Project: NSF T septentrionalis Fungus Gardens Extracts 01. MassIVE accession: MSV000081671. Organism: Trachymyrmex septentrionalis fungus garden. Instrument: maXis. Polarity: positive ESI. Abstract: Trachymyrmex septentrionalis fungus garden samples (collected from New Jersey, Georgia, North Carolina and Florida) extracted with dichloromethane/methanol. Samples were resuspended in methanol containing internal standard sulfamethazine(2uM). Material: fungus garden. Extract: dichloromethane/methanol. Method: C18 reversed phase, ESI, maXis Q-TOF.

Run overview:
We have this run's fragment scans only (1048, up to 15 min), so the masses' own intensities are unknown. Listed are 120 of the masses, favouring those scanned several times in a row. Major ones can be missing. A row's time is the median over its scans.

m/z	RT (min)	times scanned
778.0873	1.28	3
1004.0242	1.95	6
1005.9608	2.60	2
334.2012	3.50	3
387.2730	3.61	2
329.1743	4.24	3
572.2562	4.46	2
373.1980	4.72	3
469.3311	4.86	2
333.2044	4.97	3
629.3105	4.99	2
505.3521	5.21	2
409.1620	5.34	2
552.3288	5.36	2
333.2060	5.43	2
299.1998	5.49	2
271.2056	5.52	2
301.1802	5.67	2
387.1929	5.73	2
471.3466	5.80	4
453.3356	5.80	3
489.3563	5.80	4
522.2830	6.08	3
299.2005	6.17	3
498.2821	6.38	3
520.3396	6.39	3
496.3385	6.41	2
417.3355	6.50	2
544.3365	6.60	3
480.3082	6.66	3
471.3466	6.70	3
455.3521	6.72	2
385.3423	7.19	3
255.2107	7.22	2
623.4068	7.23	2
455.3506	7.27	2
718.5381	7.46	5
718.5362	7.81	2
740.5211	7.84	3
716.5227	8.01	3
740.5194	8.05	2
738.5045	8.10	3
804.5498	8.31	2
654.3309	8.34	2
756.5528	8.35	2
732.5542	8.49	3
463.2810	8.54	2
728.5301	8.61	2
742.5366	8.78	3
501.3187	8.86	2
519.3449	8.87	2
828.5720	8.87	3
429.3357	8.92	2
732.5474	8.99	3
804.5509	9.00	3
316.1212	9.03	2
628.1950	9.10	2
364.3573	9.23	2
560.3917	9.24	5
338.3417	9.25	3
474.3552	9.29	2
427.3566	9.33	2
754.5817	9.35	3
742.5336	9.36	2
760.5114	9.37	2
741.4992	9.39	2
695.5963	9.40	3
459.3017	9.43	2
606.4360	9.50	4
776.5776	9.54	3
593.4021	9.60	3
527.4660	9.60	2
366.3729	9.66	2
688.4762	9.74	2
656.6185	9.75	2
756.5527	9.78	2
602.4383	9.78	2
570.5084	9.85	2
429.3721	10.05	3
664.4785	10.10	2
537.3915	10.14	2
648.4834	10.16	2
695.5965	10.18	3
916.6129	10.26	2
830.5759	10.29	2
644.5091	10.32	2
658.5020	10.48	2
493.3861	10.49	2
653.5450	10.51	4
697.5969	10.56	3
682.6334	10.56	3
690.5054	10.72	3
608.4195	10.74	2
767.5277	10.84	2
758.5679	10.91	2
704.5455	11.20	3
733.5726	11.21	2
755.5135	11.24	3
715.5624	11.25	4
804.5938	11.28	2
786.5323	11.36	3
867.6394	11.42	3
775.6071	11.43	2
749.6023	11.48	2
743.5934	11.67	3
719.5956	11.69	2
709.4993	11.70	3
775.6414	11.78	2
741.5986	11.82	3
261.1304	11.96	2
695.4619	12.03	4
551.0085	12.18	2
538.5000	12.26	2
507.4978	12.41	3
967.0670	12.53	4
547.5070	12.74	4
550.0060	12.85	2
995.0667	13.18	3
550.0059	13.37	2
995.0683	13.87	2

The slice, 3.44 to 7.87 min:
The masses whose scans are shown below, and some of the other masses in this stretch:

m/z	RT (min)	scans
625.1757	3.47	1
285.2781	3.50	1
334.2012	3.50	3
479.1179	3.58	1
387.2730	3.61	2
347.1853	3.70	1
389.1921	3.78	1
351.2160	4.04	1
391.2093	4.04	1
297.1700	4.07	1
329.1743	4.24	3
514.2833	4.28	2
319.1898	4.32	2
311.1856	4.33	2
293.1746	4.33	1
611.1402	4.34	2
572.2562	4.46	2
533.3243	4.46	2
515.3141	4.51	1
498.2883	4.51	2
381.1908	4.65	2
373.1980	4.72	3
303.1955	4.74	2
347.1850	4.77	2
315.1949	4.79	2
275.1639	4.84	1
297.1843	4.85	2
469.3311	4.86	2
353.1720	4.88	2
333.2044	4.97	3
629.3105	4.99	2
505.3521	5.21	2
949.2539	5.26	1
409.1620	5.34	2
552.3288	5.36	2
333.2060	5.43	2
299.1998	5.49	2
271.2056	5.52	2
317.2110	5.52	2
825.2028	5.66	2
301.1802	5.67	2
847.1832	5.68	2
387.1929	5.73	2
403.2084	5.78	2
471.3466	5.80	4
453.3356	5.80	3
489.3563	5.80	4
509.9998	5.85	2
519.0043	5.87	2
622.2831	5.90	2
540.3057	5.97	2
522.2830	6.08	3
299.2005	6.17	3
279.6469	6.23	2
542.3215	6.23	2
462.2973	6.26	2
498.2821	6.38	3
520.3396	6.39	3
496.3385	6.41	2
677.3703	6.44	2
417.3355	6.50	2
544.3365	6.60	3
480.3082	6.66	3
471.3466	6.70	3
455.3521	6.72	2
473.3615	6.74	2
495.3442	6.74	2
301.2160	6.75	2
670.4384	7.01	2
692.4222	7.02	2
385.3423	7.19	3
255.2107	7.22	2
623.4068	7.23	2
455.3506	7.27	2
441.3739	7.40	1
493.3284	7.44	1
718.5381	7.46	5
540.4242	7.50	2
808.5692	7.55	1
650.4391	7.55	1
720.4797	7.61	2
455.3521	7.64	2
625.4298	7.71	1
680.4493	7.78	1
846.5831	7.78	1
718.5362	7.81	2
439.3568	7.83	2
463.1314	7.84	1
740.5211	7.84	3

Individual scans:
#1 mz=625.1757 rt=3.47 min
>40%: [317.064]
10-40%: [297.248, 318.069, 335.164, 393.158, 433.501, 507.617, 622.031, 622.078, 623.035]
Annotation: Composition C28H33O16+; not identified further.

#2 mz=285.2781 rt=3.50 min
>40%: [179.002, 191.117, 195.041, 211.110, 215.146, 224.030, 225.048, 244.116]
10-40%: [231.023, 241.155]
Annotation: Best ion formula, uncertain: C18H37O2+. Some main peaks are unassigned, so the spectrum may be mixed.

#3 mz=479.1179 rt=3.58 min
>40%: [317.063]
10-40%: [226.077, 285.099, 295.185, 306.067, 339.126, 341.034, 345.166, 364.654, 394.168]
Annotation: Composition C22H23O12+; not identified further. This scan alone may not settle the call.

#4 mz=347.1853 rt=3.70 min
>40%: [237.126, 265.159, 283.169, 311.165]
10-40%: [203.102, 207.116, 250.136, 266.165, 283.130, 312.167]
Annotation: C20H27O5+; most likely C20H26O5 as [M+H]+. No structure assigned.

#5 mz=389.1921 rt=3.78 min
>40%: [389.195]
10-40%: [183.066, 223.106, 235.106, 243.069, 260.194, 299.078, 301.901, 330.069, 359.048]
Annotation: Best ion formula, uncertain: C20H30NaO6+. This scan alone may not settle the call. Some main peaks are unassigned, so the spectrum may be mixed.

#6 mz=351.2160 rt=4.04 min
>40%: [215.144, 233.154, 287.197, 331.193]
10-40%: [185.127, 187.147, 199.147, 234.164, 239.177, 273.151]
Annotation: C20H31O5+; most likely C20H30O5 as [M+H]+. No structure assigned.

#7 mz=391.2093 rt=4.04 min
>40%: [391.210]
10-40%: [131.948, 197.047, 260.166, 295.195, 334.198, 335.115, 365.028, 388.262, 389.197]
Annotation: Best ion formula, uncertain: C20H32NaO6+. This scan alone may not settle the call. Some main peaks are unassigned, so the spectrum may be mixed.

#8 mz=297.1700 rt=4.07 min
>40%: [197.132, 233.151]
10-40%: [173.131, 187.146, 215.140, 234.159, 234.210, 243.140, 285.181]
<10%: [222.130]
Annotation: Composition C16H25O5+; not identified further. This scan alone may not settle the call.

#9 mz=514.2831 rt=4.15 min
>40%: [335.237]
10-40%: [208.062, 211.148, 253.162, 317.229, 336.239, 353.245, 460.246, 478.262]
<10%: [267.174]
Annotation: C26H44NO7S+; most likely C26H43NO7S as [M+H]+. No structure assigned. Estimated probability 0.91. Class: Steroids and steroid derivatives.
Assigned peaks:
m/z 478.262 C26H40NO5S+ loss of 2 H2O
m/z 335.237 C24H31O+
m/z 317.229 C21H33S+
m/z 267.174 C19H23O+
m/z 253.162 C15H25OS+
m/z 211.148 C16H19+
Ranked candidates for C26H43NO7S [M+H]+:
7-oxo-taurodeoxycholate, CC(CCC(=O)NCCS(=O)(=O)O)C1CCC2C3C(=O)CC4CC(O)CCC4(C)C3CC(O)C12C (49%)
CC(CCC(=O)NCCS(=O)(=O)O)C1CCC23C4C(CC(O)C12C)C1(C)CCC(O)CC1CC43O (3%)
not listed (48%)

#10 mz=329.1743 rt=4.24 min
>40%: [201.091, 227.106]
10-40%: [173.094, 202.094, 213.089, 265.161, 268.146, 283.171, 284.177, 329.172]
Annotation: C20H25O4+; most likely C20H24O4 as [M+H]+. No structure assigned. Estimated probability 0.81.
Assigned peaks:
m/z 329.172 C20H25O4+ (precursor)
m/z 284.177 C19H24O2+•
m/z 268.146 C18H20O2+•
m/z 227.106 C15H15O2+
m/z 201.091 C13H13O2+

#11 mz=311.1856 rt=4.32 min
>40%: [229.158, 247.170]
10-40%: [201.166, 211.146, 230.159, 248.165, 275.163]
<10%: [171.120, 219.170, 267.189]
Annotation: Composition C17H27O5+; not identified further. This ion alone may not settle the call. Estimated probability 0.91.
Assigned peaks:
m/z 275.163 C17H23O3+ loss of 2 H2O
m/z 247.170 C16H23O2+ loss of CH2O2 + H2O
m/z 229.158 C16H21O+

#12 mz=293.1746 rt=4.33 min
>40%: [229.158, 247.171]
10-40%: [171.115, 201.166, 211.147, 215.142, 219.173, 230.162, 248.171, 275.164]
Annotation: C17H25O4+; most likely C17H24O4 as [M+H]+. No structure assigned. Estimated probability 0.76.
Assigned peaks:
m/z 275.164 C17H23O3+ loss of H2O
m/z 229.158 C16H21O+ loss of CH2O2 + H2O
m/z 215.142 C15H19O+ loss of C2H6O3
m/z 211.147 C16H19+

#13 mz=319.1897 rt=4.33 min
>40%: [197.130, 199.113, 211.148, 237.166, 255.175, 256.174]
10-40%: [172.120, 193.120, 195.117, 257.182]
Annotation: Composition C19H27O4+; not identified further. Some main peaks are unassigned, so the spectrum may be mixed.

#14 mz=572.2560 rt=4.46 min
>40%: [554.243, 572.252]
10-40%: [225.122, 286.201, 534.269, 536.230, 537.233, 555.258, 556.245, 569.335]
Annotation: No confident match or formula.

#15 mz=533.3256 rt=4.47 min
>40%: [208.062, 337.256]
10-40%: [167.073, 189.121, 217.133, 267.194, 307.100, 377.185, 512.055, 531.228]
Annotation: Best ion formula, uncertain: C26H49N2O7S+. Estimated probability 0.66. Class: Steroids and steroid derivatives.
Assigned peaks:
m/z 337.256 C21H37OS+
m/z 267.194 C16H27O3+
m/z 217.133 C13H17N2O+
m/z 208.062 C13H8N2O+•
m/z 167.073 C6H15O3S+
Ranked candidates for C26H45NO7S [M+NH4]+:
Taurocholic acid, CC(CCC(=O)NCCS(=O)(=O)O)C1CCC2C3C(O)CC4CC(O)CCC4(C)C3CC(O)C12C (24%)
CC(CCC(=O)NCCS(=O)(=O)O)C1CCC2C3(O)CCC4CC(O)CCC4(C)C3CC(O)C12C (6%)
taurohyocholic acid, CC(CCC(=O)NCCS(=O)(=O)O)C1CCC2C3C(O)C(O)C4CC(O)CCC4(C)C3CCC12C (3%)
not listed (67%)

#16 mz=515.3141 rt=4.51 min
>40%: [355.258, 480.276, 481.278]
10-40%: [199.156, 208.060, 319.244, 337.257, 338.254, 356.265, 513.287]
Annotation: Best ion formula, uncertain: C26H47N2O6S+. Estimated probability 0.80.
Assigned peaks:
m/z 480.276 C26H42NO5S+ loss of H2O + NH3
m/z 355.258 C19H35N2O4+
m/z 338.254 C16H36NO6+
m/z 337.257 C17H37O6+
m/z 319.244 C21H35S+
m/z 208.060 C10H10NO4+

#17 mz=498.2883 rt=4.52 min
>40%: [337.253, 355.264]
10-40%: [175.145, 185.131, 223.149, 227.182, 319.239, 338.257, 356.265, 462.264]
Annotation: Composition C26H44NO6S+; not identified further. Estimated probability 0.99. Class: Steroids and steroid derivatives.
Assigned peaks:
m/z 355.264 C24H35O2+
m/z 337.253 C24H33O+
m/z 227.182 C14H27S+
m/z 223.149 C17H19+

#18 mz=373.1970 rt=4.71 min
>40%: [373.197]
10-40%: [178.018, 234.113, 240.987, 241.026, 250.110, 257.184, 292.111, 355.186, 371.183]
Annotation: Best ion formula, uncertain: C20H30NaO5+. This scan alone may not settle the call. Some main peaks are unassigned, so the spectrum may be mixed.

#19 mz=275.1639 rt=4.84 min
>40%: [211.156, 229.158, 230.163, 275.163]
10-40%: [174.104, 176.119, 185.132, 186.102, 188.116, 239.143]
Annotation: Composition C17H23O3+; not identified further.

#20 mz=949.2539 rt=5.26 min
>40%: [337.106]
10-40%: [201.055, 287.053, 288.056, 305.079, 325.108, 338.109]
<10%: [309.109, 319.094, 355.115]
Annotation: Best ion formula, uncertain: C50H45O19+. Estimated probability 0.54.
Assigned peaks:
m/z 337.106 C20H17O5+
m/z 325.108 C19H17O5+
m/z 201.055 C12H9O3+

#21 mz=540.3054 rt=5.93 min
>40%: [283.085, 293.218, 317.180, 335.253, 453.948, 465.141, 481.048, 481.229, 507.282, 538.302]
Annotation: Best ion formula, uncertain: C26H48NNaO7P+. This scan alone may not settle the call.

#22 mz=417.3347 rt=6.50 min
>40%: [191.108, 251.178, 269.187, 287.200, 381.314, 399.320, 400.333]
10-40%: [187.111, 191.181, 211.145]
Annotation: Best ion formula, uncertain: C27H45O3+.

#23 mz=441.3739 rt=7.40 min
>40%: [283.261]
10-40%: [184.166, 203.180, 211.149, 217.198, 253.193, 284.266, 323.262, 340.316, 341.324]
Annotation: Best ion formula, uncertain: C30H49O2+. This scan alone may not settle the call.

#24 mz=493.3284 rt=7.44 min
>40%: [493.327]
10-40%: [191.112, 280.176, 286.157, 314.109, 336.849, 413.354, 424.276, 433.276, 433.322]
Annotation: Best ion formula, uncertain: C30H46NaO4+. This scan alone may not settle the call.

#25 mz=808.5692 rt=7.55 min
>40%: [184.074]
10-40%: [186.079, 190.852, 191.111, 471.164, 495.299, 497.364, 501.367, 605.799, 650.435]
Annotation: C42H83NO11P+; most likely C42H82NO11P as [M+H]+. No structure assigned.

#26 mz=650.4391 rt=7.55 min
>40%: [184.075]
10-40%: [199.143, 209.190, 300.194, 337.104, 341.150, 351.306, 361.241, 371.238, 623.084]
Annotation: Likely the lipid PC 25:1;O (C33H64NO9P, [M+H]+).

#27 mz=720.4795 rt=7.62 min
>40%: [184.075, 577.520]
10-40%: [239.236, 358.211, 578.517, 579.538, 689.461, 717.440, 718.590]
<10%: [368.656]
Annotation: Likely the lipid PS 31:1 (C37H70NO10P, [M+H]+).

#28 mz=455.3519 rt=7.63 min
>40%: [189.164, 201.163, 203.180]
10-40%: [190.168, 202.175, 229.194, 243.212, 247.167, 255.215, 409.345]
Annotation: Composition C30H47O3+; not identified further. This scan alone may not settle the call.

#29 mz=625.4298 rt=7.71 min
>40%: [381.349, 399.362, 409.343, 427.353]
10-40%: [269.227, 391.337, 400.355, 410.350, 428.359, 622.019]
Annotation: Composition C35H61O9+; not identified further. This scan alone may not settle the call.

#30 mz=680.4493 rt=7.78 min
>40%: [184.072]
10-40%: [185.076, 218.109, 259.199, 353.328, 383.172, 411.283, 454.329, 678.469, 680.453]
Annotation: A weak lead: PS 28:0, C34H66NO10P, [M+H]+. Estimated probability 0.59.
Assigned peaks:
m/z 680.453 C34H67NO10P+ (precursor)
m/z 454.329 C22H49NO6P+

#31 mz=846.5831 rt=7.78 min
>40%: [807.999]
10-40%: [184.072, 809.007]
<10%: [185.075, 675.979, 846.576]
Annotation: Best ion formula, uncertain: C45H85NO11P+. This scan alone may not settle the call. Some main peaks are unassigned, so the spectrum may be mixed.

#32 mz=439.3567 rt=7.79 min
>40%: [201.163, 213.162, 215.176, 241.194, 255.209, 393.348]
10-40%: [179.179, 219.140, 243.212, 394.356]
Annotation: Composition C30H47O2+; not identified further.

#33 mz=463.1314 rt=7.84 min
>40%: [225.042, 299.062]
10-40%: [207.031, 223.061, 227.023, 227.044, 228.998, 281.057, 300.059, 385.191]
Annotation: Reads as siloxane background ion. Estimated probability 0.95.

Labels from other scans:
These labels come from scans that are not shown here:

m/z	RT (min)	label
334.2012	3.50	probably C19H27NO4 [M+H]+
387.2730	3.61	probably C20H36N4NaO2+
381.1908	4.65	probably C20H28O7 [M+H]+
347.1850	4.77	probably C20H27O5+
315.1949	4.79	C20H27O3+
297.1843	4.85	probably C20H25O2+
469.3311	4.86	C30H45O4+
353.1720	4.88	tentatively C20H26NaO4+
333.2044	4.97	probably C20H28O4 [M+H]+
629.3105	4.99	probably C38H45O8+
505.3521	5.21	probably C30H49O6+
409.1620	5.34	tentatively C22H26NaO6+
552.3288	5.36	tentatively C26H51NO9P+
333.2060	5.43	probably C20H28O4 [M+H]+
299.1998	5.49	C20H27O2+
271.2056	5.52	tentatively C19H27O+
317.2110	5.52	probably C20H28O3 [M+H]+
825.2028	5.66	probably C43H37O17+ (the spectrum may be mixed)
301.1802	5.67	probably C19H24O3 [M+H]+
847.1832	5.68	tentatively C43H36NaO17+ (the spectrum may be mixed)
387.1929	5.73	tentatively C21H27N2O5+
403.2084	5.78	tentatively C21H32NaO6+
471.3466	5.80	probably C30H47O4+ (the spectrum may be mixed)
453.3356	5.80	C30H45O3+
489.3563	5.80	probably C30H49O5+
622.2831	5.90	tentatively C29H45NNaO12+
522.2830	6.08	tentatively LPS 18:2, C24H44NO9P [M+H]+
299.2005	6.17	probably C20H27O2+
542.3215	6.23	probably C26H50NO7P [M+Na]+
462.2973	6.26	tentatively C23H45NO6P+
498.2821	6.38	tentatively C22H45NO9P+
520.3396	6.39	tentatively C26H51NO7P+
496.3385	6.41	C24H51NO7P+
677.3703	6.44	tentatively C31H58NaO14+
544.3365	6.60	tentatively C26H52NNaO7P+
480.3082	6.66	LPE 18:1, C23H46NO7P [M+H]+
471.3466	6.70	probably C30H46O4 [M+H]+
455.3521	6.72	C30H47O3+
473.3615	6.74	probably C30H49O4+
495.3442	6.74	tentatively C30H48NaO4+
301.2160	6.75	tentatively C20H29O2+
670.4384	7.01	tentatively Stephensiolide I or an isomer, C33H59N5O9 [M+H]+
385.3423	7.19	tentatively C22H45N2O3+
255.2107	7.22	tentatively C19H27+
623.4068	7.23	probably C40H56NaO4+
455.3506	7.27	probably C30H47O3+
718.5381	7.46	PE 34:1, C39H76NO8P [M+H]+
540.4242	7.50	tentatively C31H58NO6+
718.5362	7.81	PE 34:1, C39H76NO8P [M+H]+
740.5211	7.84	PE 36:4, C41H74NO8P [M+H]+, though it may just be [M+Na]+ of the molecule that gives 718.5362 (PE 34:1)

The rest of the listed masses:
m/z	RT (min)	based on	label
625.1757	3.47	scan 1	probably C28H33O16+
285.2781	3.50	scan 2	tentatively C18H37O2+ (the spectrum may be mixed)
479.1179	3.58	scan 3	probably C22H23O12+
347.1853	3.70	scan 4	probably C20H26O5 [M+H]+
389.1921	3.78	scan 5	tentatively C20H30NaO6+ (the spectrum may be mixed)
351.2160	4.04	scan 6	probably C20H30O5 [M+H]+
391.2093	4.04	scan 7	tentatively C20H32NaO6+ (the spectrum may be mixed)
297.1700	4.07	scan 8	probably C16H25O5+
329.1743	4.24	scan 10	probably C20H24O4 [M+H]+
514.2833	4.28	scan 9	probably C26H43NO7S [M+H]+
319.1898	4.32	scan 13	probably C19H27O4+ (the spectrum may be mixed)
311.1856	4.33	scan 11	probably C17H27O5+
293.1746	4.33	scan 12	probably C17H24O4 [M+H]+
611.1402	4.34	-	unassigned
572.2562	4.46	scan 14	unassigned
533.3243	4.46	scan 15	tentatively C26H49N2O7S+
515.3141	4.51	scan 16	tentatively C26H47N2O6S+
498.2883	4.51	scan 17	C26H44NO6S+
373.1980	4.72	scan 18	tentatively C20H30NaO5+ (the spectrum may be mixed)
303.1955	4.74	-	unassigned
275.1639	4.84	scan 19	probably C17H23O3+
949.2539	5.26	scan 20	tentatively C50H45O19+
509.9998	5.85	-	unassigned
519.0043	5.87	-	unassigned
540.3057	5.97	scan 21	tentatively C26H48NNaO7P+
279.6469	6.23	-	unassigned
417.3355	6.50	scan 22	tentatively C27H45O3+
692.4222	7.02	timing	probably [M+Na]+ of the molecule that gives 670.4384 (tentatively Stephensiolide I or an isomer)
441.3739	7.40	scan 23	tentatively C30H49O2+
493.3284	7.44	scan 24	tentatively C30H46NaO4+
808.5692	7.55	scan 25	probably C42H82NO11P [M+H]+
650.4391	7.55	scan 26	likely PC 25:1;O, C33H64NO9P [M+H]+
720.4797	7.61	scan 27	likely PS 31:1, C37H70NO10P [M+H]+
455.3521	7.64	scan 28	probably C30H47O3+
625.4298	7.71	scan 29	probably C35H61O9+
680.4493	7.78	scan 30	tentatively PS 28:0, C34H66NO10P [M+H]+
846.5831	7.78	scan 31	tentatively C45H85NO11P+ (the spectrum may be mixed)
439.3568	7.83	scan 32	probably C30H47O2+
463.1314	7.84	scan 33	probably a siloxane background ion

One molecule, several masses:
- At 7.01 min, 2 masses probably come from one molecule, tentatively Stephensiolide I or an isomer (C33H59N5O9): 670.4384 [M+H]+ and 692.4222 [M+Na]+.